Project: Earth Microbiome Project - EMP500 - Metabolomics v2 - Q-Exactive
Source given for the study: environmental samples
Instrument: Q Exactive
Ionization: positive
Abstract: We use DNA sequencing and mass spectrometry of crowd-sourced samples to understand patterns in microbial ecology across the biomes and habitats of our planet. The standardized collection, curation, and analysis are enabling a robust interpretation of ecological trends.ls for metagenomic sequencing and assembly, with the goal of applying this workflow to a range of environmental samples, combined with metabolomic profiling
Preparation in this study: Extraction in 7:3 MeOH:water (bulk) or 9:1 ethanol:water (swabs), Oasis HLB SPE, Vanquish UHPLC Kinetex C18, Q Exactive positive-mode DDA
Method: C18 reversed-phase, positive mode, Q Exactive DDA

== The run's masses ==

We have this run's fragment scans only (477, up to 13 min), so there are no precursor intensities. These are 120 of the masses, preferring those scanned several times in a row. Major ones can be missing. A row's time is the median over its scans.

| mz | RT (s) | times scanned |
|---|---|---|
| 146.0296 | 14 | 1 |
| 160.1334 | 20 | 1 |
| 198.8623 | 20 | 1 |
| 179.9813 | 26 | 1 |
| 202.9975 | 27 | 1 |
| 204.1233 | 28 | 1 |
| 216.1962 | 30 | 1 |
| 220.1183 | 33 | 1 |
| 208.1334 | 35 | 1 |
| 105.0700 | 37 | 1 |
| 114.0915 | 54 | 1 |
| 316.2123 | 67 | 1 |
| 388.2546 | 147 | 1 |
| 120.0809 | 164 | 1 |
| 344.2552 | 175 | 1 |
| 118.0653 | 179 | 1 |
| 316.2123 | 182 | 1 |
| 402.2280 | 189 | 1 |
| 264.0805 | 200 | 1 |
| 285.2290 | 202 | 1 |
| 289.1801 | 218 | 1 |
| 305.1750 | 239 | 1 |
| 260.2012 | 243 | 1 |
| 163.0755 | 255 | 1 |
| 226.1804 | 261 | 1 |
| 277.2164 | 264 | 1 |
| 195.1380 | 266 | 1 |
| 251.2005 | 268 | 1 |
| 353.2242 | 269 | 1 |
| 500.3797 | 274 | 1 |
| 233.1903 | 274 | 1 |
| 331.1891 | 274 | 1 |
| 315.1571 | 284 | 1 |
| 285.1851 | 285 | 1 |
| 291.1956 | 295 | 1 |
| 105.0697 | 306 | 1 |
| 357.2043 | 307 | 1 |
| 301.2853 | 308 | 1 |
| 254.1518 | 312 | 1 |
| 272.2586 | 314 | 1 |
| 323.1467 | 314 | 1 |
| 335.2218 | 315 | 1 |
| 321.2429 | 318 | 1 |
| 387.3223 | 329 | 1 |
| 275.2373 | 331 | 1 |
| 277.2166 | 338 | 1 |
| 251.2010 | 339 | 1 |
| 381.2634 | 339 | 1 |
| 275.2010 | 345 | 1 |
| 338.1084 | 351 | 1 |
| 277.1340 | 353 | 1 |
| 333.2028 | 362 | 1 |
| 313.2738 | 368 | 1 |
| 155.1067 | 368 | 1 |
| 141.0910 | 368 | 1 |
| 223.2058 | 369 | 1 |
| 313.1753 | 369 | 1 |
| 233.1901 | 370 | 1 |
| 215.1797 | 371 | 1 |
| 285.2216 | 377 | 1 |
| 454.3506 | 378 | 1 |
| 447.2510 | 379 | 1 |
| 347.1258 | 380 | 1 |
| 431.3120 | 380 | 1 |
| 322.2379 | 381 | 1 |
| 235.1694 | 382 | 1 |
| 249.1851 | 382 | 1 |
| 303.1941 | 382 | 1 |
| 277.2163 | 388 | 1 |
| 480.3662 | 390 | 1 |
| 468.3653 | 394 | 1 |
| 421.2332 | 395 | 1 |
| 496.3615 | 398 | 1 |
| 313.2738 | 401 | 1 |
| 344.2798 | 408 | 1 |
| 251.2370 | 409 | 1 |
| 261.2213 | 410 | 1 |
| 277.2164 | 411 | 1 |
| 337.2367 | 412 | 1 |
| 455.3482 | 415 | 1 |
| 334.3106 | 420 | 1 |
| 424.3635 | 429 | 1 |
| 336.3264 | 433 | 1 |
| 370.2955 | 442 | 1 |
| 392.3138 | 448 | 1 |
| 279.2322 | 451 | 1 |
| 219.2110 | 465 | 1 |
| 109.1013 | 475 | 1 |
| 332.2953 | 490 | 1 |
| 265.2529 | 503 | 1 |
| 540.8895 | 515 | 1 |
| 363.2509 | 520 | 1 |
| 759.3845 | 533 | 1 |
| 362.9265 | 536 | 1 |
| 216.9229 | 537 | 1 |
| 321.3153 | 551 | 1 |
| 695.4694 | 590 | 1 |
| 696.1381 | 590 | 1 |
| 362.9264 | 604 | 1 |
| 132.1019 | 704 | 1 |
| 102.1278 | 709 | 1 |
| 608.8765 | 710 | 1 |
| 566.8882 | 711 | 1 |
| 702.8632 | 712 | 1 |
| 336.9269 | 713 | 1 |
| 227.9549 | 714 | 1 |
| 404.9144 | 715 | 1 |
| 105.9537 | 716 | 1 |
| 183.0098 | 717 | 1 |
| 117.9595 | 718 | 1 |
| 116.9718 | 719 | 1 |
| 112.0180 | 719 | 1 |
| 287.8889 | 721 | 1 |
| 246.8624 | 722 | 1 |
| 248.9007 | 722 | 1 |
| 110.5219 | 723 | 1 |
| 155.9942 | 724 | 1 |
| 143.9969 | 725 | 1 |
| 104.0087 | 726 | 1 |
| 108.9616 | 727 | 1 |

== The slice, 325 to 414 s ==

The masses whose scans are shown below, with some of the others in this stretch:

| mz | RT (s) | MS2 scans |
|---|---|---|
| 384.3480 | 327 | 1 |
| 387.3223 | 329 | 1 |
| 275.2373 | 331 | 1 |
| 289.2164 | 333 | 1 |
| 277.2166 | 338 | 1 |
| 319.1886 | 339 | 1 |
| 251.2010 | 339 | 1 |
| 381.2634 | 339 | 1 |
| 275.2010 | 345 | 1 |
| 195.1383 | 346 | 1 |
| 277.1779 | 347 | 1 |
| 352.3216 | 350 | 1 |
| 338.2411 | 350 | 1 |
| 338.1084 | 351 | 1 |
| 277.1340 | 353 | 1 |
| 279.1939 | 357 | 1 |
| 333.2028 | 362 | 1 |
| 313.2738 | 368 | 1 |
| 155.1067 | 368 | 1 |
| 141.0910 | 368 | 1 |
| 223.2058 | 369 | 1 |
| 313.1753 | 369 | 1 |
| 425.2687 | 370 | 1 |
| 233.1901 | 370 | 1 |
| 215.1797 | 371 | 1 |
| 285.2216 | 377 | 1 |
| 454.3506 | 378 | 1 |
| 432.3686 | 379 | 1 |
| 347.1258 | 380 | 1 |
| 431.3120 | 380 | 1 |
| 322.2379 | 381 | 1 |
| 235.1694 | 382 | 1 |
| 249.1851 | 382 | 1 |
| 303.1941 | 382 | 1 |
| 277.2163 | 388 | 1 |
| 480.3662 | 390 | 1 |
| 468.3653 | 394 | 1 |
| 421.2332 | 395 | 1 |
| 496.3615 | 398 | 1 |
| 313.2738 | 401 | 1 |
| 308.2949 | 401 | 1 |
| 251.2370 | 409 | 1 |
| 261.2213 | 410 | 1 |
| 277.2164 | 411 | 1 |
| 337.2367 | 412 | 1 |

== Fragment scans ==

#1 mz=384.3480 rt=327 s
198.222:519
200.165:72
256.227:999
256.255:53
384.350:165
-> Ion formula probably C23H46NO3+. Estimated probability 0.86.
Assigned peaks: 198.222 = C13H28N+; 200.165 = C11H22NO2+; 256.227 = C15H30NO2+; 384.350 = precursor
Candidates for C23H45NO3 [M+H]+, with the chance of each: 1-carboxybutyl-[(Z)-2-hydroxyoct-2-enyl]-dipentylazanium, CCCCCC=C(O)C[N+](CCCCC)(CCCCC)C(CCC)C(=O)[O-] (11%); 2-carboxybutyl-[(Z)-2-hydroxyoct-2-enyl]-dipentylazanium, CCCCCC=C(O)C[N+](CCCCC)(CCCCC)CC(CC)C(=O)[O-] (8%); 4-carboxybutyl-[(Z)-2-hydroxyoct-2-enyl]-dipentylazanium, CCCCCC=C(O)C[N+](CCCCC)(CCCCC)CCCCC(=O)[O-] (8%); other (73%)

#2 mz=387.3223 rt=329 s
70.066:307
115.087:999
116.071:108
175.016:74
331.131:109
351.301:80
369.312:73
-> Tentatively 3-hydroxyhexadecanoyl ornithine, CCCCCCCCCCCCCC(O)CC(=O)NC(CCCN)C(=O)O or a related isomer (C21H42N2O4, [M+H]+). Estimated probability 0.56. Likely class: Carboxylic acids and derivatives.
Assigned peaks: 70.066 = C4H8N+; 115.087 = C5H11N2O+; 116.071 = C5H10NO2+; 351.301 = C21H39N2O2+ (2 H2O lost); 369.312 = C21H41N2O3+ (H2O lost)

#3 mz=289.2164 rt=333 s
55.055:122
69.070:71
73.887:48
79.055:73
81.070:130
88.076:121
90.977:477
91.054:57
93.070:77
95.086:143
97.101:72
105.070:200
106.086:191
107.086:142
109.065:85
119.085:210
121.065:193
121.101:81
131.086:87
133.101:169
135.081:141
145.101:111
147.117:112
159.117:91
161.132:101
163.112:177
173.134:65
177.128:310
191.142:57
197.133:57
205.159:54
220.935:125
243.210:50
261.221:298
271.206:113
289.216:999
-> Ion formula C19H29O2+; adduct and structure open. Estimated probability 1.00.
Assigned peaks: 55.055 = C4H7+; 69.070 = C5H9+; 79.055 = C6H7+; 81.070 = C6H9+; 91.054 = C7H7+; 93.070 = C7H9+; 95.086 = C7H11+; 97.101 = C7H13+; 105.070 = C8H9+; 107.086 = C8H11+; 109.065 = C7H9O+; 119.085 = C9H11+; 121.065 = C8H9O+; 121.101 = C9H13+; 131.086 = C10H11+; 133.101 = C10H13+; 135.081 = C9H11O+; 145.101 = C11H13+; 147.117 = C11H15+; 159.117 = C12H15+; 161.132 = C12H17+; 163.112 = C11H15O+; 173.134 = C13H17+; 177.128 = C12H17O+; 191.142 = C13H19O+ (C6H10O lost); 205.159 = C14H21O+ (C5H8O lost); 261.221 = C18H29O+ (CO lost); 271.206 = C19H27O+ (H2O lost); 289.216 = precursor

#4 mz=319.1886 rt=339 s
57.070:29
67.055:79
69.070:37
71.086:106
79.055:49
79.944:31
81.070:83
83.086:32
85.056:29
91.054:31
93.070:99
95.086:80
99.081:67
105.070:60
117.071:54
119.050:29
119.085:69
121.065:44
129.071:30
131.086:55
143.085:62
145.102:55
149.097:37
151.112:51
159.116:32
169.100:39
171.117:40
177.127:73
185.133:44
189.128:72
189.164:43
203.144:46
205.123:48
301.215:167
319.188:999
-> Ion formula probably C17H28NaO4+. Another ion of the same compound would help confirm this. Estimated probability 0.87.
Assigned peaks: 57.070 = C4H9+; 67.055 = C5H7+; 69.070 = C5H9+; 71.086 = C5H11+; 79.055 = C6H7+; 81.070 = C6H9+; 83.086 = C6H11+; 91.054 = C7H7+; 93.070 = C7H9+; 95.086 = C7H11+; 99.081 = C6H11O+; 105.070 = C8H9+; 117.071 = C9H9+; 119.050 = C8H7O+; 119.085 = C9H11+; 121.065 = C8H9O+; 131.086 = C10H11+; 143.085 = C11H11+; 145.102 = C11H13+; 149.097 = C10H13O+; 151.112 = C10H15O+; 159.116 = C12H15+; 169.100 = C13H13+; 171.117 = C13H15+; 177.127 = C12H17O+; 185.133 = C14H17+; 189.128 = C13H17O+; 189.164 = C14H21+; 203.144 = C14H19O+; 205.123 = C13H17O2+; 319.188 = precursor

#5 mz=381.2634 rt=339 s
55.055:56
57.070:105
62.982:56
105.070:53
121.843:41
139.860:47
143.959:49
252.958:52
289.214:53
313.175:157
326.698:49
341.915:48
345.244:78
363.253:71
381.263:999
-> Ion formula probably C22H37O5+. Another ion of the same compound would help confirm this.

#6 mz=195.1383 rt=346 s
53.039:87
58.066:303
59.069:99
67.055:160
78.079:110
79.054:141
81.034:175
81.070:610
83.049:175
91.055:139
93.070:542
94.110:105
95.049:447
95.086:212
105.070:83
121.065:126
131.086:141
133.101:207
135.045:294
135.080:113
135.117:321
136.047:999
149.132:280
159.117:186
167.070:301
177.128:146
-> Ion formula C12H19O2+; adduct and structure open. Estimated probability 1.00.
Assigned peaks: 53.039 = C4H5+; 67.055 = C5H7+; 79.054 = C6H7+; 81.034 = C5H5O+; 81.070 = C6H9+; 83.049 = C5H7O+; 91.055 = C7H7+; 93.070 = C7H9+; 95.049 = C6H7O+; 95.086 = C7H11+; 105.070 = C8H9+ (C4H10O2 lost); 121.065 = C8H9O+ (C4H10O lost); 131.086 = C10H11+; 133.101 = C10H13+ (C2H6O2 lost); 135.080 = C9H11O+ (C3H8O lost); 135.117 = C10H15+ (C2H4O2 lost); 149.132 = C11H17+ (CH2O2 lost); 159.117 = C12H15+ (2 H2O lost); 177.128 = C12H17O+ (H2O lost)

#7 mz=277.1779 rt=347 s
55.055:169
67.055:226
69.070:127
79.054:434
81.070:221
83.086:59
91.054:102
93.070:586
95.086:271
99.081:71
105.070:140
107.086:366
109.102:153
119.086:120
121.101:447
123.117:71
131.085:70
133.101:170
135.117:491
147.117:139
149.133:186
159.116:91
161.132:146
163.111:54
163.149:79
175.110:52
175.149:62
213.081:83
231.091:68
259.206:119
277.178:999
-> Ion formula probably C15H26NaO3+. Estimated probability 0.67.
Assigned peaks: 55.055 = C4H7+; 67.055 = C5H7+; 69.070 = C5H9+; 79.054 = C6H7+; 81.070 = C6H9+; 83.086 = C6H11+; 91.054 = C7H7+; 93.070 = C7H9+; 95.086 = C7H11+; 99.081 = C6H11O+; 105.070 = C8H9+; 107.086 = C8H11+; 109.102 = C8H13+; 119.086 = C9H11+; 121.101 = C9H13+; 123.117 = C9H15+; 133.101 = C10H13+; 135.117 = C10H15+; 147.117 = C11H15+; 149.133 = C11H17+; 159.116 = C12H15+; 161.132 = C12H17+; 163.149 = C12H19+; 175.110 = C10H16NaO+; 175.149 = C13H19+; 277.178 = precursor

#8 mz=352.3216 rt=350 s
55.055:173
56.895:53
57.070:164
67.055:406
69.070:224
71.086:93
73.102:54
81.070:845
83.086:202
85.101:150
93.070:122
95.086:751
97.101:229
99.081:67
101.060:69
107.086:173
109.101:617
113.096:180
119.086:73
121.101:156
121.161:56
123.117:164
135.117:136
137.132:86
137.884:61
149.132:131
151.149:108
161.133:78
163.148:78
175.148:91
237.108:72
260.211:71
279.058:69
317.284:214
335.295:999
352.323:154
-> Likely formula C22H38O2 ([M+NH4]+, ion C22H42NO2+). Estimated probability 0.90. Likely class: Fatty Acyls.
Assigned peaks: 55.055 = C4H7+; 57.070 = C4H9+; 67.055 = C5H7+; 69.070 = C5H9+; 71.086 = C5H11+; 73.102 = C5H13+; 81.070 = C6H9+; 83.086 = C6H11+; 85.101 = C6H13+; 93.070 = C7H9+; 95.086 = C7H11+; 97.101 = C7H13+; 99.081 = C6H11O+; 101.060 = C5H9O2+; 107.086 = C8H11+; 109.101 = C8H13+; 113.096 = C7H13O+; 119.086 = C9H11+; 121.101 = C9H13+; 123.117 = C9H15+; 135.117 = C10H15+; 137.132 = C10H17+; 149.132 = C11H17+; 151.149 = C11H19+; 161.133 = C12H17+; 163.148 = C12H19+; 175.148 = C13H19+; 317.284 = C22H37O+ (H2O + NH3 lost); 335.295 = C22H39O2+ (NH3 lost); 352.323 = precursor

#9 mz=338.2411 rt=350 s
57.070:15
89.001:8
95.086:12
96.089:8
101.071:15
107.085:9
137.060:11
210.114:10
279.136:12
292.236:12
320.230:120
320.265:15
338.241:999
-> Ion formula probably C20H33O4+. The selected precursor is its M+1 isotope peak.

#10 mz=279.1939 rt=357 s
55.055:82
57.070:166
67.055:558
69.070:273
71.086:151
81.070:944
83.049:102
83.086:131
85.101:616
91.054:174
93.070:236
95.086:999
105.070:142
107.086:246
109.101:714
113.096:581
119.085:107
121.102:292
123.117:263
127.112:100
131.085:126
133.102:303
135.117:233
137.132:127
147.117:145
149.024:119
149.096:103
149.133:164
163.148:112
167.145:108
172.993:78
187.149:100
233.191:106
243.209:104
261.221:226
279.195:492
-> Ion formula probably C15H28NaO3+. Another ion of the same compound would help confirm this. Estimated probability 0.84.
Assigned peaks: 55.055 = C4H7+; 57.070 = C4H9+; 67.055 = C5H7+; 69.070 = C5H9+; 71.086 = C5H11+; 81.070 = C6H9+; 83.049 = C5H7O+; 83.086 = C6H11+; 85.101 = C6H13+; 91.054 = C7H7+; 93.070 = C7H9+; 95.086 = C7H11+; 105.070 = C8H9+; 107.086 = C8H11+; 109.101 = C8H13+; 113.096 = C7H13O+; 119.085 = C9H11+; 121.102 = C9H13+; 123.117 = C9H15+; 127.112 = C8H15O+; 131.085 = C10H11+; 133.102 = C10H13+; 135.117 = C10H15+; 137.132 = C10H17+; 147.117 = C11H15+; 149.096 = C10H13O+; 149.133 = C11H17+; 163.148 = C12H19+; 187.149 = C14H19+; 279.195 = precursor

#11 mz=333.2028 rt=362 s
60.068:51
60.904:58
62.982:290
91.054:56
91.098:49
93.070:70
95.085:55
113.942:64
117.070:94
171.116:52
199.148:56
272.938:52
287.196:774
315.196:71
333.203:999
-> Low-mass fragments fit 117.070 C9H9+, 95.085 C7H11+, 93.070 C7H9+, 91.054 C7H7+.

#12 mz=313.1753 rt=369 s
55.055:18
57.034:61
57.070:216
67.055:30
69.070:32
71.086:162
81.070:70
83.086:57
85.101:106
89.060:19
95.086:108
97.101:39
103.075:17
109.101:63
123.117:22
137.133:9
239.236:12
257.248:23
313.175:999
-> Tentative formulas, best first: C15H25N2O5+ 0.16. Low-mass fragments fit 123.117 C9H15+, 109.101 C8H13+, 103.075 C5H11O2+, 97.101 C7H13+, 95.086 C7H11+, 89.060 C4H9O2+, 85.101 C6H13+, 83.086 C6H11+, 81.070 C6H9+, 71.086 C5H11+, 69.070 C5H9+, 67.055 C5H7+, 57.070 C4H9+, 57.034 C3H5O+.

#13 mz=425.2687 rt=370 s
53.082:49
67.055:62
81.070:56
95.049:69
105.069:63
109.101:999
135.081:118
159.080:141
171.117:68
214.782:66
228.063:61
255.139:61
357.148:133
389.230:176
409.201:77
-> Ion formula probably C27H37O4+. Estimated probability 0.74.
Assigned peaks: 67.055 = C5H7+; 81.070 = C6H9+; 95.049 = C6H7O+; 105.069 = C8H9+; 109.101 = C8H13+; 135.081 = C9H11O+; 159.080 = C11H11O+; 171.117 = C13H15+; 255.139 = C17H19O2+

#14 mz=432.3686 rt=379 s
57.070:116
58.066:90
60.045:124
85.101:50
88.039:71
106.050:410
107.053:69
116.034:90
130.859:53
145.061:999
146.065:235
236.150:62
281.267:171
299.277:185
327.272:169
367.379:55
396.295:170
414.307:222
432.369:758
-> Low-mass fragments fit 145.061 C5H9N2O3+, 116.034 C4H6NO3+, 106.050 C3H8NO3+, 88.039 C3H6NO2+, 85.101 C6H13+, 60.045 C2H6NO+, 58.066 C3H8N+, 57.070 C4H9+.

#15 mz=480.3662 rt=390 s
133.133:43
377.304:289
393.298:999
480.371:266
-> Ion formula probably C26H51NNaO5+. Another ion of the same compound would help confirm this. Estimated probability 0.55.
Assigned peaks: 377.304 = C22H42NaO3+; 393.298 = C22H42NaO4+ (C4H9NO lost); 480.371 = precursor

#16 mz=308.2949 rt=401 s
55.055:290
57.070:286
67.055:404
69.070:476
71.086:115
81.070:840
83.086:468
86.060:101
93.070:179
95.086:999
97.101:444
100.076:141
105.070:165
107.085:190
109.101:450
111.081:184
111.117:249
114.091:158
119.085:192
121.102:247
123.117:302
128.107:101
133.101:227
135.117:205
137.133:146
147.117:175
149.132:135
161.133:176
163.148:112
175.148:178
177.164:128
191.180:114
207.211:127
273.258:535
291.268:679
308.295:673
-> Likely formula C20H37NO ([M+H]+, ion C20H38NO+). Estimated probability 0.87.
Assigned peaks: 55.055 = C4H7+; 57.070 = C4H9+; 67.055 = C5H7+; 69.070 = C5H9+; 71.086 = C5H11+; 81.070 = C6H9+; 83.086 = C6H11+; 86.060 = C4H8NO+; 93.070 = C7H9+; 95.086 = C7H11+; 97.101 = C7H13+; 100.076 = C5H10NO+; 105.070 = C8H9+; 107.085 = C8H11+; 109.101 = C8H13+; 111.081 = C7H11O+; 111.117 = C8H15+; 114.091 = C6H12NO+; 119.085 = C9H11+; 121.102 = C9H13+; 123.117 = C9H15+; 128.107 = C7H14NO+; 133.101 = C10H13+; 135.117 = C10H15+; 137.133 = C10H17+; 147.117 = C11H15+; 149.132 = C11H17+; 161.133 = C12H17+; 163.148 = C12H19+; 177.164 = C13H21+; 191.180 = C14H23+; 207.211 = C15H27+; 273.258 = C20H33+ (H2O + NH3 lost); 291.268 = C20H35O+ (NH3 lost); 308.295 = precursor

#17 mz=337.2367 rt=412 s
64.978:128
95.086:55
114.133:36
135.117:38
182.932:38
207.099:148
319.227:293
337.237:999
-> Ion formula C20H33O4+; adduct and structure open. This scan alone may not settle the call. Estimated probability 0.91.
Assigned peaks: 95.086 = C7H11+; 135.117 = C10H15+; 319.227 = C20H31O3+ (H2O lost); 337.237 = precursor

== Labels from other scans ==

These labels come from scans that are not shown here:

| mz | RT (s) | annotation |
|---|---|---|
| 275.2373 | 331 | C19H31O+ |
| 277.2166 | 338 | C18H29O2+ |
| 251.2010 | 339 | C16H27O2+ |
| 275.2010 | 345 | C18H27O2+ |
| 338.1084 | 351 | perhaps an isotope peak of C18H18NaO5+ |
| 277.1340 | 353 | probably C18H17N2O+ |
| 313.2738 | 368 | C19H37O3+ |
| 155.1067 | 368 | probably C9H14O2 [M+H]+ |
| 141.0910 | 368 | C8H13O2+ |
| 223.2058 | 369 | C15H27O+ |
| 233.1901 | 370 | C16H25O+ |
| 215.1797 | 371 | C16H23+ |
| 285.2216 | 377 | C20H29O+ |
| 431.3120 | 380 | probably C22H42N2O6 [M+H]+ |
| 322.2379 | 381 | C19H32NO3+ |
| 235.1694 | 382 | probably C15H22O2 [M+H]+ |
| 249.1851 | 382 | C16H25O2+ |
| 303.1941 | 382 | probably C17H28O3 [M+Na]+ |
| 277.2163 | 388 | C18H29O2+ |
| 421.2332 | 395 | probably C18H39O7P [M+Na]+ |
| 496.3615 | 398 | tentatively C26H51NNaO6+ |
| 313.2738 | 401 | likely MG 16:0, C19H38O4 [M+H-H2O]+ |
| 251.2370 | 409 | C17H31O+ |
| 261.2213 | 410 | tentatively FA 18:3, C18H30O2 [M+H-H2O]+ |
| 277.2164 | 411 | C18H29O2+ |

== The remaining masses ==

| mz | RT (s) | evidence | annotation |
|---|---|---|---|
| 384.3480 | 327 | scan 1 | tentatively C23H46NO3+ |
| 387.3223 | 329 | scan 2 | tentatively 3-hydroxyhexadecanoyl ornithine or an isomer, C21H42N2O4 [M+H]+ |
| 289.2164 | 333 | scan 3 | C19H29O2+ |
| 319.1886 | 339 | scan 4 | tentatively C17H28NaO4+ |
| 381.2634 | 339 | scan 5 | tentatively C22H37O5+ |
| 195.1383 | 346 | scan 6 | C12H19O2+ |
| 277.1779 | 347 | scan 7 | tentatively C15H26NaO3+ |
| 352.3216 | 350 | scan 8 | probably C22H38O2 [M+NH4]+ |
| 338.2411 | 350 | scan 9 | perhaps an isotope peak of C20H33O4+ |
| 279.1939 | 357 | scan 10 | tentatively C15H28NaO3+ |
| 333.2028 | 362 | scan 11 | unlabelled |
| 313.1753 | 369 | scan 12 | unlabelled |
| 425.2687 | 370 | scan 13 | tentatively C27H37O4+ |
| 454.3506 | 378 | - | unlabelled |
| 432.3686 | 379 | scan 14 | unlabelled |
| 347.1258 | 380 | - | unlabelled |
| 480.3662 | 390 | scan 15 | tentatively C26H51NNaO5+ |
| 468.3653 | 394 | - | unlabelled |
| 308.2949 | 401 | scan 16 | probably C20H37NO [M+H]+ |
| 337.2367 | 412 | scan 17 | probably C20H33O4+ |